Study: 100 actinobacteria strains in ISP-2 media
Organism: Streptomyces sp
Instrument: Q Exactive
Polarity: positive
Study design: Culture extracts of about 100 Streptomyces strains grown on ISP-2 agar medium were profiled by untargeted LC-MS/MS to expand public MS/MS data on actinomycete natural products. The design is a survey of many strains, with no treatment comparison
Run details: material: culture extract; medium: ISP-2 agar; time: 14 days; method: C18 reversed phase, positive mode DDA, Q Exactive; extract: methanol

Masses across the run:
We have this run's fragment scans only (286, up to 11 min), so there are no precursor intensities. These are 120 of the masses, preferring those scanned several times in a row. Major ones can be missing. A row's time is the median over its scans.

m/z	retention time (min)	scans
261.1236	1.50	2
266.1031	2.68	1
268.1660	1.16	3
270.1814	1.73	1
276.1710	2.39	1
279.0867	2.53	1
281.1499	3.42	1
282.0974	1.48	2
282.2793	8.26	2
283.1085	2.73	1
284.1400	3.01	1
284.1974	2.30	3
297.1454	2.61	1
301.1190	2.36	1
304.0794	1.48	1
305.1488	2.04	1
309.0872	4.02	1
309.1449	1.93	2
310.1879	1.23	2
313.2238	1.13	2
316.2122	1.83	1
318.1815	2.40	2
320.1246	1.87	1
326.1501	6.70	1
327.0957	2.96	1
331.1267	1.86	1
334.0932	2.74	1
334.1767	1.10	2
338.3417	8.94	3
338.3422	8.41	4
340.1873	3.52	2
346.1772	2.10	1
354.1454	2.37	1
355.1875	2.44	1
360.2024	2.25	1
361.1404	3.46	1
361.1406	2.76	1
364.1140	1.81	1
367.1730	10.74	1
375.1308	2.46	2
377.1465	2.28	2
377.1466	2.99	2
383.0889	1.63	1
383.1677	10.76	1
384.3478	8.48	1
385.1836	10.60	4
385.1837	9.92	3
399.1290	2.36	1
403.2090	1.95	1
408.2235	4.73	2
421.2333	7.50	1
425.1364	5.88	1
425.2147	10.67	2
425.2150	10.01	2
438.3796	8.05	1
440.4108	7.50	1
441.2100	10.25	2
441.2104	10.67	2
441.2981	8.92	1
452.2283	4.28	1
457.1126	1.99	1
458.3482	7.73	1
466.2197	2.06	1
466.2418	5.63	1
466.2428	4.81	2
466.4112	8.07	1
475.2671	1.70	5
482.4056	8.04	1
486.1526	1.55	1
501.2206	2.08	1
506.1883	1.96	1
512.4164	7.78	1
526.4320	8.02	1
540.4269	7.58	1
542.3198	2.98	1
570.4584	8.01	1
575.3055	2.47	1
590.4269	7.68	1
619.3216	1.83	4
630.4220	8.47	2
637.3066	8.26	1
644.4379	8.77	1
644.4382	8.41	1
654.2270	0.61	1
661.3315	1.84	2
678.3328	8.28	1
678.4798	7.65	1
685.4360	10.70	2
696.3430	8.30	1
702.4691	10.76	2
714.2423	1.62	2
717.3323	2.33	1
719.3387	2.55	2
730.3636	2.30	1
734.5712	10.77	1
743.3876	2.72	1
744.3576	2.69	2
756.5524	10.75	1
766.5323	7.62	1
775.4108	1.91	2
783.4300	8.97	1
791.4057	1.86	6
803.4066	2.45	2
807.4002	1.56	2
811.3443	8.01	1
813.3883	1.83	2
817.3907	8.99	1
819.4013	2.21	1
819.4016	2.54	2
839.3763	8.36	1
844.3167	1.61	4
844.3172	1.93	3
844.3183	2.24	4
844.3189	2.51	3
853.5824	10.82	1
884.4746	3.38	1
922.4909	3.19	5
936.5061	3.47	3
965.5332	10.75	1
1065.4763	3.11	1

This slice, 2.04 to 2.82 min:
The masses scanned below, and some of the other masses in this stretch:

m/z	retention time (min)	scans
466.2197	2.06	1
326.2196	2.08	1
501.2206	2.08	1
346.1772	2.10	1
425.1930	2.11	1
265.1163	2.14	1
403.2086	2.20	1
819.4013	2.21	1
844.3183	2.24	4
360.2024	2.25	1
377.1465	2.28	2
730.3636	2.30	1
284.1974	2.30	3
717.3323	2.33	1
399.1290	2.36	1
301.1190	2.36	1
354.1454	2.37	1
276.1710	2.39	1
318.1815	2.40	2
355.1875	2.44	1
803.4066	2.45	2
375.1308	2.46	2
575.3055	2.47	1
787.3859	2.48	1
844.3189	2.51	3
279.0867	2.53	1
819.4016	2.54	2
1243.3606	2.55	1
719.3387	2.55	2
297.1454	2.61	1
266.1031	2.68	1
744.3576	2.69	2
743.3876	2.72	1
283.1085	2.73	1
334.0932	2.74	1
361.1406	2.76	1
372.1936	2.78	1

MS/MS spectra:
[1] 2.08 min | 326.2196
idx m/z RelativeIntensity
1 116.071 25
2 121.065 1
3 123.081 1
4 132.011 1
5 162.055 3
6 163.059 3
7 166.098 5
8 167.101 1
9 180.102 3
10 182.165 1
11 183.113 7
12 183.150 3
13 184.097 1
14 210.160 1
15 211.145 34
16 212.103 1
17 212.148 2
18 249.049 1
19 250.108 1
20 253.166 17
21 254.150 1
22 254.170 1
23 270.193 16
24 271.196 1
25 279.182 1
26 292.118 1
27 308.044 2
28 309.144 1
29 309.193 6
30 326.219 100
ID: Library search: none. No confident formula. Losses from the precursor: NH3 to 309.193. Fragments with one fitting formula: 116.071 C5H10NO2+.

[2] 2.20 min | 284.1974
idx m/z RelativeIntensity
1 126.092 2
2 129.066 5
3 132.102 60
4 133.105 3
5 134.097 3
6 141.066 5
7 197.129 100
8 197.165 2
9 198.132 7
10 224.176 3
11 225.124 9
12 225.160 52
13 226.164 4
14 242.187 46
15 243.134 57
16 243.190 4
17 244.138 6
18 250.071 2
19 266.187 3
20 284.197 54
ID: Ion formula C14H26N3O3+; adduct and structure open. A better scan would help confirm this. Estimated probability 0.93.
Ranked candidates for C14H25N3O3 [M+H]+: 0.11 CC(=O)NCCCCC1NC(=O)C(CC(C)C)NC1=O (in silico); 0.89 other
Annotated peaks: 129.066 C5H9N2O2+; 132.102 C6H14NO2+; 141.066 C6H9N2O2+; 197.129 C10H17N2O2+ (loss of C4H9NO); 225.124 C11H17N2O3+ (loss of C3H9N); 225.160 C12H21N2O2+ (loss of C2H5NO); 242.187 C12H24N3O2+ (loss of C2H2O); 284.197 C14H26N3O3+ precursor

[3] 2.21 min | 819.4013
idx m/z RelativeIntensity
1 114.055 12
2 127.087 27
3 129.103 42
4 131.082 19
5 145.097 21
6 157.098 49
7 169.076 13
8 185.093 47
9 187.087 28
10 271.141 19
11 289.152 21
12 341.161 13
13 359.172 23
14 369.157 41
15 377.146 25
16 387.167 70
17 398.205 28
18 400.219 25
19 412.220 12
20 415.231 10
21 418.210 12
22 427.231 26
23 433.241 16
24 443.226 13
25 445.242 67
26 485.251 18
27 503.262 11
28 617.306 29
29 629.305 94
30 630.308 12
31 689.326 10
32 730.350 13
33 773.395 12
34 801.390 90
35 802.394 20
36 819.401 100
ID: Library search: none. No confident formula. Losses from the precursor: H2O to 801.390, CH2O2 to 773.395. Fragments with one fitting formula: 131.082 C5H11N2O2+, 129.103 C6H13N2O+, 127.087 C6H11N2O+, 114.055 C5H8NO2+.

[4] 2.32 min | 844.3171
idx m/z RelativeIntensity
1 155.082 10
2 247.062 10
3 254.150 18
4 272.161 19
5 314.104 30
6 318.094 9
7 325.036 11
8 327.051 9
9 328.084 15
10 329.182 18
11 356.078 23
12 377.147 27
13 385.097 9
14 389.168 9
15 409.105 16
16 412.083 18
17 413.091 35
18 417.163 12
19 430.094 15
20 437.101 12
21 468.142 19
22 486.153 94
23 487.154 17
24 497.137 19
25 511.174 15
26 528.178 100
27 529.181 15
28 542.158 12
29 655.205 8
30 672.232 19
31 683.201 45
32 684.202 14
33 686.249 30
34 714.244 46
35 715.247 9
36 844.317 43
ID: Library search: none. No confident formula. Fragments with one fitting formula: 155.082 C7H11N2O2+.

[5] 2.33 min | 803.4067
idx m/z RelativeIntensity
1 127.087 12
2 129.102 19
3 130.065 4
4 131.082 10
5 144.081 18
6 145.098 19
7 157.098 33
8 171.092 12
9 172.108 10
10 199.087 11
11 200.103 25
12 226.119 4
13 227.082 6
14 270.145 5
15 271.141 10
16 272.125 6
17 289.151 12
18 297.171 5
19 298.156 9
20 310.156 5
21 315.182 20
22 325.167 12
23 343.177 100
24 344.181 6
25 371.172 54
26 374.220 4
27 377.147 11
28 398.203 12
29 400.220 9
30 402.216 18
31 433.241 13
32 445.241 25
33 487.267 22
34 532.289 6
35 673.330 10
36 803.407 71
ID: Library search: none. No confident formula. Fragments with one fitting formula: 171.092 C11H11N2+, 144.081 C10H10N+, 129.102 C6H13N2O+, 127.087 C6H11N2O+.

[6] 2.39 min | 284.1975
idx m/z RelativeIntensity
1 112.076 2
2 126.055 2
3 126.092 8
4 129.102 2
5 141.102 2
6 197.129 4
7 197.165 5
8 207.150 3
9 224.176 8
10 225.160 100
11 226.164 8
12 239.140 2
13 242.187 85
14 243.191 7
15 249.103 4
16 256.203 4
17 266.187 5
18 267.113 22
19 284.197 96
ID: Likely formula C14H25N3O3 ([M+H]+, ion C14H26N3O3+). Estimated probability 0.71.
Ranked candidates for C14H25N3O3 [M+H]+: 0.13 CC(=O)NCCCCC1NC(=O)C(CC(C)C)NC1=O (in silico); 0.87 other
Annotated peaks: 126.092 C7H12NO+; 197.165 C11H21N2O+ (loss of C3H5NO2); 224.176 C12H22N3O+ (loss of C2H4O2); 225.160 C12H21N2O2+ (loss of C2H5NO); 242.187 C12H24N3O2+ (loss of C2H2O); 266.187 C14H24N3O2+ (loss of H2O); 284.197 C14H26N3O3+ precursor

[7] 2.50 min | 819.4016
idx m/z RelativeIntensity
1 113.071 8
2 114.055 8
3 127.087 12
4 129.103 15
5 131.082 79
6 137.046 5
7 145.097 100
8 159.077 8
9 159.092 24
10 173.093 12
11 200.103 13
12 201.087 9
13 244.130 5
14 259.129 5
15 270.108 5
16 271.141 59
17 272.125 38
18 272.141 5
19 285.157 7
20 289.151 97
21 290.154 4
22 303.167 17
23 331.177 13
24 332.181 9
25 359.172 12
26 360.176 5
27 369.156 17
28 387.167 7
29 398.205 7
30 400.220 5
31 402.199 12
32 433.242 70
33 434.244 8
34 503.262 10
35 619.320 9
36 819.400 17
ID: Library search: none. No confident formula. Fragments with one fitting formula: 159.092 C10H11N2+, 129.103 C6H13N2O+, 127.087 C6H11N2O+, 114.055 C5H8NO2+, 113.071 C5H9N2O+. Commonly read as 159.092 (tryptophan immonium), though other structures fit.

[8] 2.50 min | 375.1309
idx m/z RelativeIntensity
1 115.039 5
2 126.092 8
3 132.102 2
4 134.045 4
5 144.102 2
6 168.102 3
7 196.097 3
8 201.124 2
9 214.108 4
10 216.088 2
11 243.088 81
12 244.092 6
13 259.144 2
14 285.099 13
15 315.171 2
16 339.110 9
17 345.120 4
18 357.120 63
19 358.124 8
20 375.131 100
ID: Tentative composition C17H19N4O6+. Estimated probability 0.70.
Ranked candidates for C17H18N4O6 [M+H]+: 0.33 Vitamin B2 aldehyde, Cc1cc2nc3c(=O)[nH]c(=O)nc-3n(CC(O)C(O)C(O)C=O)c2cc1C; 0.13 Cc1cc2nc3c(=O)[nH]c(=O)nc-3n(CC3OC(O)C(O)C3O)c2cc1C; 0.54 other
Annotated peaks: 115.039 C5H7O3+; 126.092 C7H12NO+; 134.045 C4H8NO4+; 243.088 C12H11N4O2+; 285.099 C14H13N4O3+ (loss of C3H6O3); 339.110 C17H15N4O4+ (loss of 2 H2O); 345.120 C16H17N4O5+ (loss of CH2O); 357.120 C17H17N4O5+ (loss of H2O); 375.131 C17H19N4O6+ precursor

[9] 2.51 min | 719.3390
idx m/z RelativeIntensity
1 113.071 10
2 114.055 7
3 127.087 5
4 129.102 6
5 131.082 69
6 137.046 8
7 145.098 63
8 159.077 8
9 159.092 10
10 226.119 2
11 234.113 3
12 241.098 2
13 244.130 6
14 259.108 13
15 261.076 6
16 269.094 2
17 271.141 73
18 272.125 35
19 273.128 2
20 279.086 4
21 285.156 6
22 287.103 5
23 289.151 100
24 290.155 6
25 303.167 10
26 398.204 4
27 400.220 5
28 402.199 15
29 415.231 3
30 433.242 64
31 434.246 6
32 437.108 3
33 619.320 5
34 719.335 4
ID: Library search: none. Tentative formulas, best first: C36H51N2O13+ 0.10. Fragments with one fitting formula: 159.092 C10H11N2+, 129.102 C6H13N2O+, 114.055 C5H8NO2+, 113.071 C5H9N2O+.

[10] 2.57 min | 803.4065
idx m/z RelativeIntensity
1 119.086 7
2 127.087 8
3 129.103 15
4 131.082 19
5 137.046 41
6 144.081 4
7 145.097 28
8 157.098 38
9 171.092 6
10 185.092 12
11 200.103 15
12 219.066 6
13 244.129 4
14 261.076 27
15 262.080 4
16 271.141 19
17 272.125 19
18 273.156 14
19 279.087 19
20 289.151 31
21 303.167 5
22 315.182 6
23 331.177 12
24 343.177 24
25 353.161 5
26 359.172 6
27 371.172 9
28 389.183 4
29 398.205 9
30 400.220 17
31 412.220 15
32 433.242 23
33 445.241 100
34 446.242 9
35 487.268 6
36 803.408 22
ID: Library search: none. No confident formula. Fragments with one fitting formula: 171.092 C11H11N2+, 145.097 C6H13N2O2+, 129.103 C6H13N2O+, 119.086 C9H11+.

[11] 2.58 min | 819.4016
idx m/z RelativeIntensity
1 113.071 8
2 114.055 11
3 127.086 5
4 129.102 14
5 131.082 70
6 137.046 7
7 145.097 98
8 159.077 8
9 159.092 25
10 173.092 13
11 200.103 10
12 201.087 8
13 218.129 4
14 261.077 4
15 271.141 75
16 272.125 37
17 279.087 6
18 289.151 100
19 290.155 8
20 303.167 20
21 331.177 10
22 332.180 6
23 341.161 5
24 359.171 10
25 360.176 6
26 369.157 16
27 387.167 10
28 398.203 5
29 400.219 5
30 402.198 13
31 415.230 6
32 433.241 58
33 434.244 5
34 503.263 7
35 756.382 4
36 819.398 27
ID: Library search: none. No confident formula. Fragments with one fitting formula: 159.092 C10H11N2+, 159.077 C6H11N2O3+, 131.082 C5H11N2O2+, 129.102 C6H13N2O+, 114.055 C5H8NO2+, 113.071 C5H9N2O+. Commonly read as 159.092 (tryptophan immonium), though other structures fit.

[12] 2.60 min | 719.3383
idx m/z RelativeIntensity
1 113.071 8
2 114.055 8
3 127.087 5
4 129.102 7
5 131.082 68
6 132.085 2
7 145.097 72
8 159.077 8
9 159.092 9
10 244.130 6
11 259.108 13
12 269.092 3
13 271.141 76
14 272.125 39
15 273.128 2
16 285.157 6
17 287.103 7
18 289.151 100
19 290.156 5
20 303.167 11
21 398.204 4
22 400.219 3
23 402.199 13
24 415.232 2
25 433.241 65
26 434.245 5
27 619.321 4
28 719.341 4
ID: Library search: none. Tentative formulas, best first: C36H51N2O13+ 0.11. Fragments with one fitting formula: 159.092 C10H11N2+, 131.082 C5H11N2O2+, 129.102 C6H13N2O+, 127.087 C6H11N2O+, 114.055 C5H8NO2+, 113.071 C5H9N2O+.

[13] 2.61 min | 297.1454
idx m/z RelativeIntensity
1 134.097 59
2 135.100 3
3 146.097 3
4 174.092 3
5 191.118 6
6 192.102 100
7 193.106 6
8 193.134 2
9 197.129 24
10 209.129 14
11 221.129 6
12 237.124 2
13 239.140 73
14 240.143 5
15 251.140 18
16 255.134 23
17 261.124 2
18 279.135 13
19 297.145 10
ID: Likely formula C14H20N2O5 ([M+H]+, ion C14H21N2O5+). Estimated probability 0.99. Class: Carboxylic acids and derivatives.
Ranked candidates for C14H20N2O5 [M+H]+: 0.11 CC(=O)NC(CCCCn1cccc1C(=O)CO)C(=O)O (in silico); 0.03 CC(=O)NC(CCCCn1c(C=O)ccc1CO)C(=O)O (in silico); 0.86 other
Annotated peaks: 134.097 C9H12N+; 191.118 C11H15N2O+; 192.102 C11H14NO2+; 197.129 C10H17N2O2+; 209.129 C11H17N2O2+ (loss of C3H4O3); 221.129 C12H17N2O2+ (loss of C2H4O3); 239.140 C12H19N2O3+ (loss of C2H2O2); 251.140 C13H19N2O3+ (loss of CH2O2); 255.134 C12H19N2O4+ (loss of C2H2O); 279.135 C14H19N2O4+ (loss of H2O); 297.145 C14H21N2O5+ precursor

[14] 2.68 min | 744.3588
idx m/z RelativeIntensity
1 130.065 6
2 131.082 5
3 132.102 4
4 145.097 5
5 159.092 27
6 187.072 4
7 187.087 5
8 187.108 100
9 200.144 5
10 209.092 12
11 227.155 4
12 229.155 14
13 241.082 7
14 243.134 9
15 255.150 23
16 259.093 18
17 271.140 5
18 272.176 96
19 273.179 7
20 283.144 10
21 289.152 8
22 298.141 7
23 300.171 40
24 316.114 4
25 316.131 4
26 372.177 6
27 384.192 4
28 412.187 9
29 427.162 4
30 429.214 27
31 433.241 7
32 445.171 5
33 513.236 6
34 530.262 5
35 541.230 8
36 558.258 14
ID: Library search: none. No confident formula. Fragments with one fitting formula: 159.092 C10H11N2+, 130.065 C9H8N+. Commonly read as 159.092 (tryptophan immonium), though other structures fit.

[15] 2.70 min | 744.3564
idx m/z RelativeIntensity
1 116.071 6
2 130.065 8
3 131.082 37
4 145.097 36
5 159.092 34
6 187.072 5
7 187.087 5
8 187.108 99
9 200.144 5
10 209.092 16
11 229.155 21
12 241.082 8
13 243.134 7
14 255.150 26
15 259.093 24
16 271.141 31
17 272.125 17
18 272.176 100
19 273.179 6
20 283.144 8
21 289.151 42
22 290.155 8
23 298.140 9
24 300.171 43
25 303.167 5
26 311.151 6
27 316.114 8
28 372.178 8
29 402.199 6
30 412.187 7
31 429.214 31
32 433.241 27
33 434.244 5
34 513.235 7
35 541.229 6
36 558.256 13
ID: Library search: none. No confident formula. Fragments with one fitting formula: 159.092 C10H11N2+, 130.065 C9H8N+, 116.071 C5H10NO2+. Commonly read as 159.092 (tryptophan immonium), though other structures fit.

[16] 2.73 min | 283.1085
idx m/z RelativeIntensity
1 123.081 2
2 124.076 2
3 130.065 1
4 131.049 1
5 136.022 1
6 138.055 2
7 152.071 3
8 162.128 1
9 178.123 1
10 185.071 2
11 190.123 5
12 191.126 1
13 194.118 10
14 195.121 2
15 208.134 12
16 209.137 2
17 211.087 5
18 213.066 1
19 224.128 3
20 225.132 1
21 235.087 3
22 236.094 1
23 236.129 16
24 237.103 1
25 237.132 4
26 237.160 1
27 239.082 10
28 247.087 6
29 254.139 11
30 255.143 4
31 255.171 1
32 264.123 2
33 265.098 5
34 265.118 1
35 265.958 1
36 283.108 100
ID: Likely formula C16H14N2O3 ([M+H]+, ion C16H15N2O3+).

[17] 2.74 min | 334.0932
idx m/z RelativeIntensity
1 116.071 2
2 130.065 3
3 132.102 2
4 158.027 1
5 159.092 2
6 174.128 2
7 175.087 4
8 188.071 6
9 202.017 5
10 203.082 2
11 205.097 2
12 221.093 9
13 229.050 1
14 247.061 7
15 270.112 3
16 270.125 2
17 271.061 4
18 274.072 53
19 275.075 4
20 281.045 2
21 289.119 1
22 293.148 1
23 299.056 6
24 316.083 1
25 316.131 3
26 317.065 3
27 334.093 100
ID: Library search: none. No confident formula. Losses from the precursor: H2O + NH3 to 299.056, C2H4O2 to 274.072. Fragments with one fitting formula: 130.065 C9H8N+.

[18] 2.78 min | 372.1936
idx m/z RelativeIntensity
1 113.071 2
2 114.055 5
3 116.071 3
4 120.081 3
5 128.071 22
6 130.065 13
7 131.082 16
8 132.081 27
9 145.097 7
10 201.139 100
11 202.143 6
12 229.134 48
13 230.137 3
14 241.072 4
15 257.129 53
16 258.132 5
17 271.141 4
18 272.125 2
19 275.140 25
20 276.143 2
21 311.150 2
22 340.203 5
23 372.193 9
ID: Likely formula C20H25N3O4 ([M+H]+, ion C20H26N3O4+). Estimated probability 0.96.
Annotated peaks: 114.055 C5H8NO2+; 128.071 C6H10NO2+; 130.065 C9H8N+; 131.082 C5H11N2O2+; 132.081 C9H10N+; 145.097 C6H13N2O2+; 201.139 C13H17N2+; 229.134 C14H17N2O+; 257.129 C15H17N2O2+; 275.140 C15H19N2O3+ (loss of C5H7NO); 372.193 C20H26N3O4+ precursor

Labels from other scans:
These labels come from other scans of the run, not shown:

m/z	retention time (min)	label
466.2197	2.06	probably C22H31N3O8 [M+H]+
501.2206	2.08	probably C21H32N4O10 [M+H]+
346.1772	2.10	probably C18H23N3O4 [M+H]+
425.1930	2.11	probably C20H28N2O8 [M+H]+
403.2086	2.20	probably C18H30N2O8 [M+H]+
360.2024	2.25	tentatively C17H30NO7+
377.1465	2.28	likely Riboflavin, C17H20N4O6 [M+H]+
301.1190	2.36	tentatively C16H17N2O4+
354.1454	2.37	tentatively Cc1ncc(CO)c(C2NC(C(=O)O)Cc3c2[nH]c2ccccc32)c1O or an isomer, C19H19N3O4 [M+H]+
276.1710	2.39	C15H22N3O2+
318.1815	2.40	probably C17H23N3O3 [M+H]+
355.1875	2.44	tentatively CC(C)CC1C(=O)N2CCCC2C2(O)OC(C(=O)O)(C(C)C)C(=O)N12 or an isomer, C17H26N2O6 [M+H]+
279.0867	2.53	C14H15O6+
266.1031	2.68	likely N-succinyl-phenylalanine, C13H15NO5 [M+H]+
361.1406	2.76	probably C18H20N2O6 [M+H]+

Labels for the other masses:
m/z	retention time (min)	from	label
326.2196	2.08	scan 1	unassigned
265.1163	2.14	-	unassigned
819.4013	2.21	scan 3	unassigned
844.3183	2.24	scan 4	unassigned
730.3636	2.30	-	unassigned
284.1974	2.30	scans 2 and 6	probably C14H25N3O3 [M+H]+
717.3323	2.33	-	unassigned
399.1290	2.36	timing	probably [M+Na]+ of the molecule that gives 377.1465 (likely Riboflavin)
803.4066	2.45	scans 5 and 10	unassigned
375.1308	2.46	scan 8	tentatively C17H19N4O6+
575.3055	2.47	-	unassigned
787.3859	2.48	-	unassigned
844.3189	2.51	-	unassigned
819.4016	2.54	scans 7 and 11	unassigned
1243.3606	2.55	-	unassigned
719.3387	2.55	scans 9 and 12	unassigned
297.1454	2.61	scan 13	probably C14H20N2O5 [M+H]+
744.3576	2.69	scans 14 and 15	unassigned
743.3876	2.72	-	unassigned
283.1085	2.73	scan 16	probably C16H14N2O3 [M+H]+
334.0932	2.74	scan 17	unassigned
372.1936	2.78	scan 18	probably C20H25N3O4 [M+H]+

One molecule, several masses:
- At 2.28 min, 2 masses probably come from one molecule, likely Riboflavin (C17H20N4O6): 377.1465 [M+H]+ and 399.1290 [M+Na]+.